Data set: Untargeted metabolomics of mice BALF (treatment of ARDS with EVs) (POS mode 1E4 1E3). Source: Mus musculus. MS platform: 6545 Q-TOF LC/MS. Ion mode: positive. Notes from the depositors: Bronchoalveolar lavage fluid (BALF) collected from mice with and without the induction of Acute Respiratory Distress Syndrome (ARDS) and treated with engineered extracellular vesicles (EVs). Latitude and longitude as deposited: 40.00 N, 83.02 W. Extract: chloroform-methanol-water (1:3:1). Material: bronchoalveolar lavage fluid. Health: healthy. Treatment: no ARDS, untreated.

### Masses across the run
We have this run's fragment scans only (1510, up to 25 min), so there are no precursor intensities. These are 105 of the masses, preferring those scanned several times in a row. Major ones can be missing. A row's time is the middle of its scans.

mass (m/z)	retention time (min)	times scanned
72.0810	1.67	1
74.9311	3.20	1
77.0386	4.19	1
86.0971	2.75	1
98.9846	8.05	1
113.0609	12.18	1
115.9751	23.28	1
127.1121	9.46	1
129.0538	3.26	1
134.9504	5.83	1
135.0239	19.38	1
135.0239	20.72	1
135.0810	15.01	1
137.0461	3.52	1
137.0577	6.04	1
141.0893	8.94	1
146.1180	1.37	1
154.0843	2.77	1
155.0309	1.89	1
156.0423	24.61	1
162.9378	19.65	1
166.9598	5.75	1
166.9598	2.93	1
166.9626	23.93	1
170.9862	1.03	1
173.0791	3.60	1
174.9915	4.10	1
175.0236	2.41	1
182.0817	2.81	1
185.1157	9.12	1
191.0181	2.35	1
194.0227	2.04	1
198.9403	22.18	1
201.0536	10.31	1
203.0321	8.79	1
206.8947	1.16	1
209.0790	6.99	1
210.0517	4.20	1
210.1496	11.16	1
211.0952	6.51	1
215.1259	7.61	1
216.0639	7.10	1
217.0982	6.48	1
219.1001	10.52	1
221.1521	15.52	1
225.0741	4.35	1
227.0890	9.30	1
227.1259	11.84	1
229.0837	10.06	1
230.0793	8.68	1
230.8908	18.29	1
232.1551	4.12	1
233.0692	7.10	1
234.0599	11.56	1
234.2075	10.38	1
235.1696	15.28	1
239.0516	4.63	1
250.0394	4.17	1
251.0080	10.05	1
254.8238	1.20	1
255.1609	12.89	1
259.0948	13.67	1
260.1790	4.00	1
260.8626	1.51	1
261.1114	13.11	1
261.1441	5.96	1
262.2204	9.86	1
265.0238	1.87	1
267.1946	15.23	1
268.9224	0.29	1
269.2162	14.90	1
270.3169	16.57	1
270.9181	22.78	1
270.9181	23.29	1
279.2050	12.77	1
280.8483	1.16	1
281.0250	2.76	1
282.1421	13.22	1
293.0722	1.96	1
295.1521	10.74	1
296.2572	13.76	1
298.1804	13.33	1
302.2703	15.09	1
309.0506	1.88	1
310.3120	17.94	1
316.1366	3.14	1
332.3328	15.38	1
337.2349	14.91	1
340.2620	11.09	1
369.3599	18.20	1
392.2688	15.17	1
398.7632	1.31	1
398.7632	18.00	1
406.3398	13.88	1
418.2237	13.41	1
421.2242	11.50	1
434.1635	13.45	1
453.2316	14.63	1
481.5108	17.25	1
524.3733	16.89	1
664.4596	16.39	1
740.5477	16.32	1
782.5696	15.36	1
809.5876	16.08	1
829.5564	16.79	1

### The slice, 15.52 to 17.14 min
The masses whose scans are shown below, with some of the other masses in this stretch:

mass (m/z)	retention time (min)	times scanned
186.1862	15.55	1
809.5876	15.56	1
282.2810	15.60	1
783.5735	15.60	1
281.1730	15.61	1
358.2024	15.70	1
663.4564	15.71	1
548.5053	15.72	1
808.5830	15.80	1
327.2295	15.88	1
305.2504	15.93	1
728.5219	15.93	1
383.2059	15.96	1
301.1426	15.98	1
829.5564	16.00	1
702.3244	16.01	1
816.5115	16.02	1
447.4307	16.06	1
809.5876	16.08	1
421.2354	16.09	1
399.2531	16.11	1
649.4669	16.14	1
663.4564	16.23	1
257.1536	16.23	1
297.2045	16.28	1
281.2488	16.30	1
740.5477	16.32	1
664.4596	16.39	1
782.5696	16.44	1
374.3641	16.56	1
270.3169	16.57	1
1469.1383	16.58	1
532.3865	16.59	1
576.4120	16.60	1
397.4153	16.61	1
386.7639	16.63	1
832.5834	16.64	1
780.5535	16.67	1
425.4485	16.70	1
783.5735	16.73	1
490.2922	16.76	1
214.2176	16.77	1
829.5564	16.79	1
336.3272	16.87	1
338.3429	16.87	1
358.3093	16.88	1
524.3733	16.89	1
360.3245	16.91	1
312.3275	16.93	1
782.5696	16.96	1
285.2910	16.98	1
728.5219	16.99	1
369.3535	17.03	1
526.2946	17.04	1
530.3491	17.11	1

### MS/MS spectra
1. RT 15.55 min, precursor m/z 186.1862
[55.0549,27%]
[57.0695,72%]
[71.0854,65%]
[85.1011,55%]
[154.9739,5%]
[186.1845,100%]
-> The ion is C11H24NO+.
Fragment ions: 55.0549: C4H7+; 57.0695: C4H9+; 71.0854: C5H11+; 85.1011: C6H13+; 186.1845: precursor

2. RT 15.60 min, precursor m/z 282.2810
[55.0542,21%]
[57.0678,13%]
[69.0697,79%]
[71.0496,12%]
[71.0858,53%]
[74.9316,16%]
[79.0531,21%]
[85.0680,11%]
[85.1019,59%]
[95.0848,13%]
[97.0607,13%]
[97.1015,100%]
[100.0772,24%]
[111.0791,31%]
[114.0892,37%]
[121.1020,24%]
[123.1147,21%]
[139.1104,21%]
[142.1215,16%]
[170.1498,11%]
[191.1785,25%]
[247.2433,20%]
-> The ion is C18H36NO+.
Fragment ions: 55.0542: C4H7+; 69.0697: C5H9+; 71.0496: C4H7O+; 71.0858: C5H11+; 85.1019: C6H13+; 95.0848: C7H11+; 97.1015: C7H13+; 121.1020: C9H13+; 247.2433: C18H31+ (H2O + NH3 lost)

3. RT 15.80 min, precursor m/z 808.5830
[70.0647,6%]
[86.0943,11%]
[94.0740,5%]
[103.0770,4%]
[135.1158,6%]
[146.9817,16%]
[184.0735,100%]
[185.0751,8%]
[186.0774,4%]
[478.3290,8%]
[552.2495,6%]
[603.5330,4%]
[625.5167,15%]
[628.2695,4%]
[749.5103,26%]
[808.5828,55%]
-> Tentative composition C44H84NNaO8P+. Another ion of the same compound would help confirm this.
Fragment ions: 70.0647: C4H8N+; 146.9817: C2H5NaO4P+; 749.5103: C41H75NaO8P+ (C3H9N lost); 808.5828: precursor

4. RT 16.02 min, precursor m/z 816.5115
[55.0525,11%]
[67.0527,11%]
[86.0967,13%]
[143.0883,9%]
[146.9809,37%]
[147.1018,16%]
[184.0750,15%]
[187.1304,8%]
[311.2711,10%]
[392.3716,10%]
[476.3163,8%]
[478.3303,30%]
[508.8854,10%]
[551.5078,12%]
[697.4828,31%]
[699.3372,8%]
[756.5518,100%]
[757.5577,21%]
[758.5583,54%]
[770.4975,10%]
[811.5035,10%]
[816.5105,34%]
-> No formula scored well. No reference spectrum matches.

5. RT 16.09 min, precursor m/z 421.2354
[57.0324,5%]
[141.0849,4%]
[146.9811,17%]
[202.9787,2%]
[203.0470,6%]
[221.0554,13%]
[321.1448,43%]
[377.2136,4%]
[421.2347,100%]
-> Likely formula C18H39O7P ([M+Na]+, ion C18H39NaO7P+).
Ranked candidates for C18H39O7P [M+Na]+: Tri(butoxyethyl)phosphate, CCCCOCCOP(=O)(OCCOCCCC)OCCOCCCC 17%; something else 83%
Fragment ions: 146.9811: C2H5NaO4P+; 221.0554: C6H15NaO5P+; 321.1448: C12H27NaO6P+; 421.2347: precursor

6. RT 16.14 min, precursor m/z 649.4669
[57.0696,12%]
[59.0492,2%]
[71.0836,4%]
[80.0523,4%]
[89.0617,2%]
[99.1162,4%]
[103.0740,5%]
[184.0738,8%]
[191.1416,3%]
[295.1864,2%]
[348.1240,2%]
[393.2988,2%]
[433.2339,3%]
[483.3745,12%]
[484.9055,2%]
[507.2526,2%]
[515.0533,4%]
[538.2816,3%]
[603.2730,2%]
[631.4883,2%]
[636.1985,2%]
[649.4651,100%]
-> No formula scored well. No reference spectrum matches.

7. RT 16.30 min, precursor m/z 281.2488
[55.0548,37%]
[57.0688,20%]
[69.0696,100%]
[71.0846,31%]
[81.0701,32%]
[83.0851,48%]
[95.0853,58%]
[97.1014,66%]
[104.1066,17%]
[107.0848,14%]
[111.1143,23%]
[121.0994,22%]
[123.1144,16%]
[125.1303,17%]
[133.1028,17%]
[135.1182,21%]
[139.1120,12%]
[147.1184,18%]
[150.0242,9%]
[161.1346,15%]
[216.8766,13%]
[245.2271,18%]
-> The ion is C18H33O2+. Class: Fatty Acyls.
Fragment ions: 55.0548: C4H7+; 69.0696: C5H9+; 71.0846: C5H11+; 81.0701: C6H9+; 83.0851: C6H11+; 95.0853: C7H11+; 97.1014: C7H13+; 107.0848: C8H11+; 139.1120: C9H15O+; 245.2271: C18H29+ (2 H2O lost)

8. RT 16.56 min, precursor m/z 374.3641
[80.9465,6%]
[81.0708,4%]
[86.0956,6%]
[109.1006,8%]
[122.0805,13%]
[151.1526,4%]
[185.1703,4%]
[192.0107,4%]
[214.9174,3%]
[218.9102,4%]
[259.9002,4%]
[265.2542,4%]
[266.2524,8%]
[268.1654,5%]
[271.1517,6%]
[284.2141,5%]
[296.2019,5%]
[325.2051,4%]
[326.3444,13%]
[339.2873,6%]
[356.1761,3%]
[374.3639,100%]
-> Tentative composition C22H48NO3+. A better scan would help confirm this.

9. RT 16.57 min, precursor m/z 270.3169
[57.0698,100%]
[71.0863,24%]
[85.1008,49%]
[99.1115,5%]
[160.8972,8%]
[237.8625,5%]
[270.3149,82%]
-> The ion is C18H40N+.
Fragment ions: 57.0698: C4H9+; 71.0863: C5H11+; 85.1008: C6H13+; 270.3149: precursor

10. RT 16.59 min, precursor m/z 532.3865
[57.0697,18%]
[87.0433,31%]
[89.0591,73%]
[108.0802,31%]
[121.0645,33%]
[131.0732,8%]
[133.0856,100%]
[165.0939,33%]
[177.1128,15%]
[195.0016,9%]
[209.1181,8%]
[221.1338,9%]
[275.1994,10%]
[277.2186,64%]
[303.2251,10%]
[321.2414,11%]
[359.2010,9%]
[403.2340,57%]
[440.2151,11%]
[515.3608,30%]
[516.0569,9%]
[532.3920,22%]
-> The ion is C28H54NO8+.
Fragment ions: 57.0697: C4H9+; 87.0433: C4H7O2+; 121.0645: C8H9O+; 209.1181: C12H17O3+; 275.1994: C18H27O2+; 403.2340: C20H35O8+

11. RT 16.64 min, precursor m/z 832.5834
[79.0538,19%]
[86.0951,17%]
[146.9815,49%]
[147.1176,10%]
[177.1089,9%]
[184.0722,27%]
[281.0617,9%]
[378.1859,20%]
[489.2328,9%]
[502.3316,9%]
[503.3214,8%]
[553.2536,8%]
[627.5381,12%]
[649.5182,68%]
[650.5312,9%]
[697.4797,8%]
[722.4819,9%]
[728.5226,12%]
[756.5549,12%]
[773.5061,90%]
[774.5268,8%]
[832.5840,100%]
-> Tentative composition C46H84NNaO8P+.
Fragment ions: 79.0538: C6H7+; 146.9815: C2H5NaO4P+; 147.1176: C11H15+; 502.3316: C26H49NO6P+; 773.5061: C43H75NaO8P+ (C3H9N lost); 832.5840: precursor

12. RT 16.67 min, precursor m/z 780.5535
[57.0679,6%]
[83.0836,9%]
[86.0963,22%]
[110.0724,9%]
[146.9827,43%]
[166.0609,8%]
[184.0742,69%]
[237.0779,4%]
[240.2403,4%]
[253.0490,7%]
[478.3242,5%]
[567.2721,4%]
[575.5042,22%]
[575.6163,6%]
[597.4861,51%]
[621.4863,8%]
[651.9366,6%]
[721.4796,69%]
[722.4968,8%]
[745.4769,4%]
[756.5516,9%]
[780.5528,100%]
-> The ion is C42H80NNaO8P+.
Fragment ions: 86.0963: C5H12N+; 146.9827: C2H5NaO4P+; 575.5042: C37H67O4+; 721.4796: C39H71NaO8P+ (C3H9N lost); 780.5528: precursor

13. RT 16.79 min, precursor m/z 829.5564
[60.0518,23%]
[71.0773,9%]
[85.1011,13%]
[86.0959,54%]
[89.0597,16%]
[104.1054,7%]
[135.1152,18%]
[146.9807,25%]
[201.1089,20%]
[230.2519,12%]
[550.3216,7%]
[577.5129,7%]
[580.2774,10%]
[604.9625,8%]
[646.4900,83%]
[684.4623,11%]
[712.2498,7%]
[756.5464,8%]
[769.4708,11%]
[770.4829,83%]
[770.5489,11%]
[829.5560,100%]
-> A weak lead: PC 38:6, C46H80NO8P, [M+Na]+. The selected precursor is its M+1 isotope peak.

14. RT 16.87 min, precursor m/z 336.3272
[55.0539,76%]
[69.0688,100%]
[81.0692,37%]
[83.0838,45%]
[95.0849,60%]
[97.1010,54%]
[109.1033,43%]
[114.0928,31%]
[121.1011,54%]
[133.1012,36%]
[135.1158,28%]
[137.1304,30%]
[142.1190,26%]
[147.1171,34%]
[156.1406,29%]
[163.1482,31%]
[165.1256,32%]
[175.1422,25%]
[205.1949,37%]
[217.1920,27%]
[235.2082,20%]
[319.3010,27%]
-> The ion is C22H42NO+.

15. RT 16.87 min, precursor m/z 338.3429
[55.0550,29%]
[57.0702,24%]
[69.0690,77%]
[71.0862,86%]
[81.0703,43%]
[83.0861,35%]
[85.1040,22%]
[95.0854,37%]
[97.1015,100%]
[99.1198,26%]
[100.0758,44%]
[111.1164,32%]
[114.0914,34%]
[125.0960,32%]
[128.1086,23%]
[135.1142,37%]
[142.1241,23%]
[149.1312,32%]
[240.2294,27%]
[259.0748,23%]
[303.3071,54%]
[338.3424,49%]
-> Probably FA 22:1 amide, C22H43NO, as [M+H]+.
Fragment ions: 55.0550: C4H7+; 57.0702: C4H9+; 69.0690: C5H9+; 71.0862: C5H11+; 81.0703: C6H9+; 83.0861: C6H11+; 95.0854: C7H11+; 97.1015: C7H13+; 100.0758: C5H10NO+; 111.1164: C8H15+; 114.0914: C6H12NO+; 125.0960: C8H13O+; 338.3424: precursor

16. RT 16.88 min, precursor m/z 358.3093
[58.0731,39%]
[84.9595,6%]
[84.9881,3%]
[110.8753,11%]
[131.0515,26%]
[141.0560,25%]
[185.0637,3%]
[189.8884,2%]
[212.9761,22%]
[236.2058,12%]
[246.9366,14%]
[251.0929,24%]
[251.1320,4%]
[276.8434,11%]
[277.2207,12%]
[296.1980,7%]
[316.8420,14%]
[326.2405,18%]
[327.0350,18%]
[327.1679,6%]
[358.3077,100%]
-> The ion is C22H41NNaO+. Another ion of the same compound would help confirm this. Some main peaks are unassigned, so the spectrum may be mixed.

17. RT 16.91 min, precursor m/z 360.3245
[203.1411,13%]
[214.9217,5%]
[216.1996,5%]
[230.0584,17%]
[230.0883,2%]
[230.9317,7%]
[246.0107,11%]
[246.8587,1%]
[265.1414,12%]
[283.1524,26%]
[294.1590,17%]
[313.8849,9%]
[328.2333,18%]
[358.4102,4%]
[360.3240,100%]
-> Appears at about the same time as scan 15, and together they fit one molecule, C22H43NO, as [M+H]+ there and [M+Na]+ here. So this ion is probably C22H43NNaO+.

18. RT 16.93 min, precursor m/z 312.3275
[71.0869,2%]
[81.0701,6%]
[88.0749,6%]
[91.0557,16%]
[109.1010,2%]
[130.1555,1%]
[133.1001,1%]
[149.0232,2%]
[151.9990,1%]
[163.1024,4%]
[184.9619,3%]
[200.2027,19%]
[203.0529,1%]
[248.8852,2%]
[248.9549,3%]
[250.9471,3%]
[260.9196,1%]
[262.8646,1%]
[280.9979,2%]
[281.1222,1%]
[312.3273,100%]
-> Tentative composition C20H42NO+.

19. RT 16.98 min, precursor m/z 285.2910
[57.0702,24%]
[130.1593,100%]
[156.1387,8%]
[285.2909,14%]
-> [M+H]+ of C17H36N2O, probably 1,1,3,3-Tetrabutylurea, CCCCN(CCCC)C(O)=[N+](CCCC)CCCC.
Ranked candidates for C17H37N2O [M+H]+: 1,1,3,3-Tetrabutylurea, CCCCN(CCCC)C(O)=[N+](CCCC)CCCC 72%; something else 28%
Fragment ions: 57.0702: C4H9+; 130.1593: C8H20N+; 156.1387: C9H18NO+; 285.2909: precursor

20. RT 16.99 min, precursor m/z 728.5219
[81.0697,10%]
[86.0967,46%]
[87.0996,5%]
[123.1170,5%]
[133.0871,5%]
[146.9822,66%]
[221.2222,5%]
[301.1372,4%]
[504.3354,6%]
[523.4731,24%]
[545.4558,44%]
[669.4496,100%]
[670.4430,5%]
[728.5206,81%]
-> Likely formula C38H76NO8P ([M+Na]+, ion C38H76NNaO8P+). Class: Glycerophospholipids.
Fragment ions: 81.0697: C6H9+; 86.0967: C5H12N+; 123.1170: C9H15+; 146.9822: C2H5NaO4P+; 523.4731: C33H63O4+; 669.4496: C35H67NaO8P+ (C3H9N lost); 670.4430: C34H66NNaO8P+ (C4H10 lost); 728.5206: precursor

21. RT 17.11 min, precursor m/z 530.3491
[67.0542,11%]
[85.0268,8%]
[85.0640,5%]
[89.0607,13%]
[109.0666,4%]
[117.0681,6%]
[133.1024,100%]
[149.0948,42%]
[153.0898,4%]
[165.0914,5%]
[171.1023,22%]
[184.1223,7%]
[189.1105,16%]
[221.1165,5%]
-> The ion is C31H48NO6+. A better scan would help confirm this.

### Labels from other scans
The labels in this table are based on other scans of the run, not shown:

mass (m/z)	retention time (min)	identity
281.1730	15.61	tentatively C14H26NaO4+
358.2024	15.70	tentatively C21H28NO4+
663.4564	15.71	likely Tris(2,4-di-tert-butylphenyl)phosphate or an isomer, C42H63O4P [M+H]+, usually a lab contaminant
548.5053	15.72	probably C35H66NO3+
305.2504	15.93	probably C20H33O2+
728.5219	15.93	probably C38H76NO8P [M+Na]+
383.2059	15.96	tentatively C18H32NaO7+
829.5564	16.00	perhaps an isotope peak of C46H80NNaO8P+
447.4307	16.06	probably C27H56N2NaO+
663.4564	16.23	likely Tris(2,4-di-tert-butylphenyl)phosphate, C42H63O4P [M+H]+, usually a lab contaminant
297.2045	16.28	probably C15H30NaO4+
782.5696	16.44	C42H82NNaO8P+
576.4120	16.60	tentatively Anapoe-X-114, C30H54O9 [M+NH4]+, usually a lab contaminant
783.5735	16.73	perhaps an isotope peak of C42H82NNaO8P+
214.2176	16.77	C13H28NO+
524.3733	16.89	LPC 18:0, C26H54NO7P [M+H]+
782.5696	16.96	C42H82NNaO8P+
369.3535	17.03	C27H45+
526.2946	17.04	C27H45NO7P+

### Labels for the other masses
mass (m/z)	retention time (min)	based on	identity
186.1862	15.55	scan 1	C11H24NO+
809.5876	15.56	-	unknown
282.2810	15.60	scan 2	C18H36NO+
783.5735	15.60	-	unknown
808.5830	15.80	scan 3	tentatively C44H84NNaO8P+
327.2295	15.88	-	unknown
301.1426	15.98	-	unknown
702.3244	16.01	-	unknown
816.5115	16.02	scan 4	unknown
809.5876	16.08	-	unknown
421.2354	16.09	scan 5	probably C18H39O7P [M+Na]+
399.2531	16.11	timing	probably [M+H]+ of the molecule that gives 421.2354 (C18H39O7P)
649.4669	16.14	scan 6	unknown
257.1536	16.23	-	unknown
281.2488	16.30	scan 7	C18H33O2+
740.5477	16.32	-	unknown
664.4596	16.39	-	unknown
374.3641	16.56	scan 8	tentatively C22H48NO3+
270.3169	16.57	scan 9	C18H40N+
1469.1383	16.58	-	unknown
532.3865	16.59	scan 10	C28H54NO8+
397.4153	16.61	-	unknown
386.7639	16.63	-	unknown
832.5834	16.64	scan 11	tentatively C46H84NNaO8P+
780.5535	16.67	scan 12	C42H80NNaO8P+
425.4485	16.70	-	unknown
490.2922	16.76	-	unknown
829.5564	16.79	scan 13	perhaps an isotope peak of C46H80NNaO8P+
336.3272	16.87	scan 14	probably C22H42NO+
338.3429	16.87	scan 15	likely FA 22:1 amide, C22H43NO [M+H]+, usually a lab contaminant
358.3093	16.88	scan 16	probably C22H41NNaO+ (the spectrum may be mixed)
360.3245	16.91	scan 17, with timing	probably [M+Na]+ of the molecule that gives 338.3429 (likely FA 22:1 amide), usually a lab contaminant
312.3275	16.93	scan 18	tentatively C20H42NO+
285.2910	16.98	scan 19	likely 1,1,3,3-Tetrabutylurea, C17H36N2O [M+H]+, usually a lab contaminant
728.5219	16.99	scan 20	probably C38H76NO8P [M+Na]+
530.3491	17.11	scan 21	probably C31H48NO6+

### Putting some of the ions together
- At 16.09 min, 2 masses probably come from one molecule, C18H39O7P: 421.2354 [M+Na]+ and 399.2531 [M+H]+.
- At 16.87 min, 2 masses probably come from one molecule, likely FA 22:1 amide (C22H43NO), usually a lab contaminant: 338.3429 [M+H]+ and 360.3245 [M+Na]+.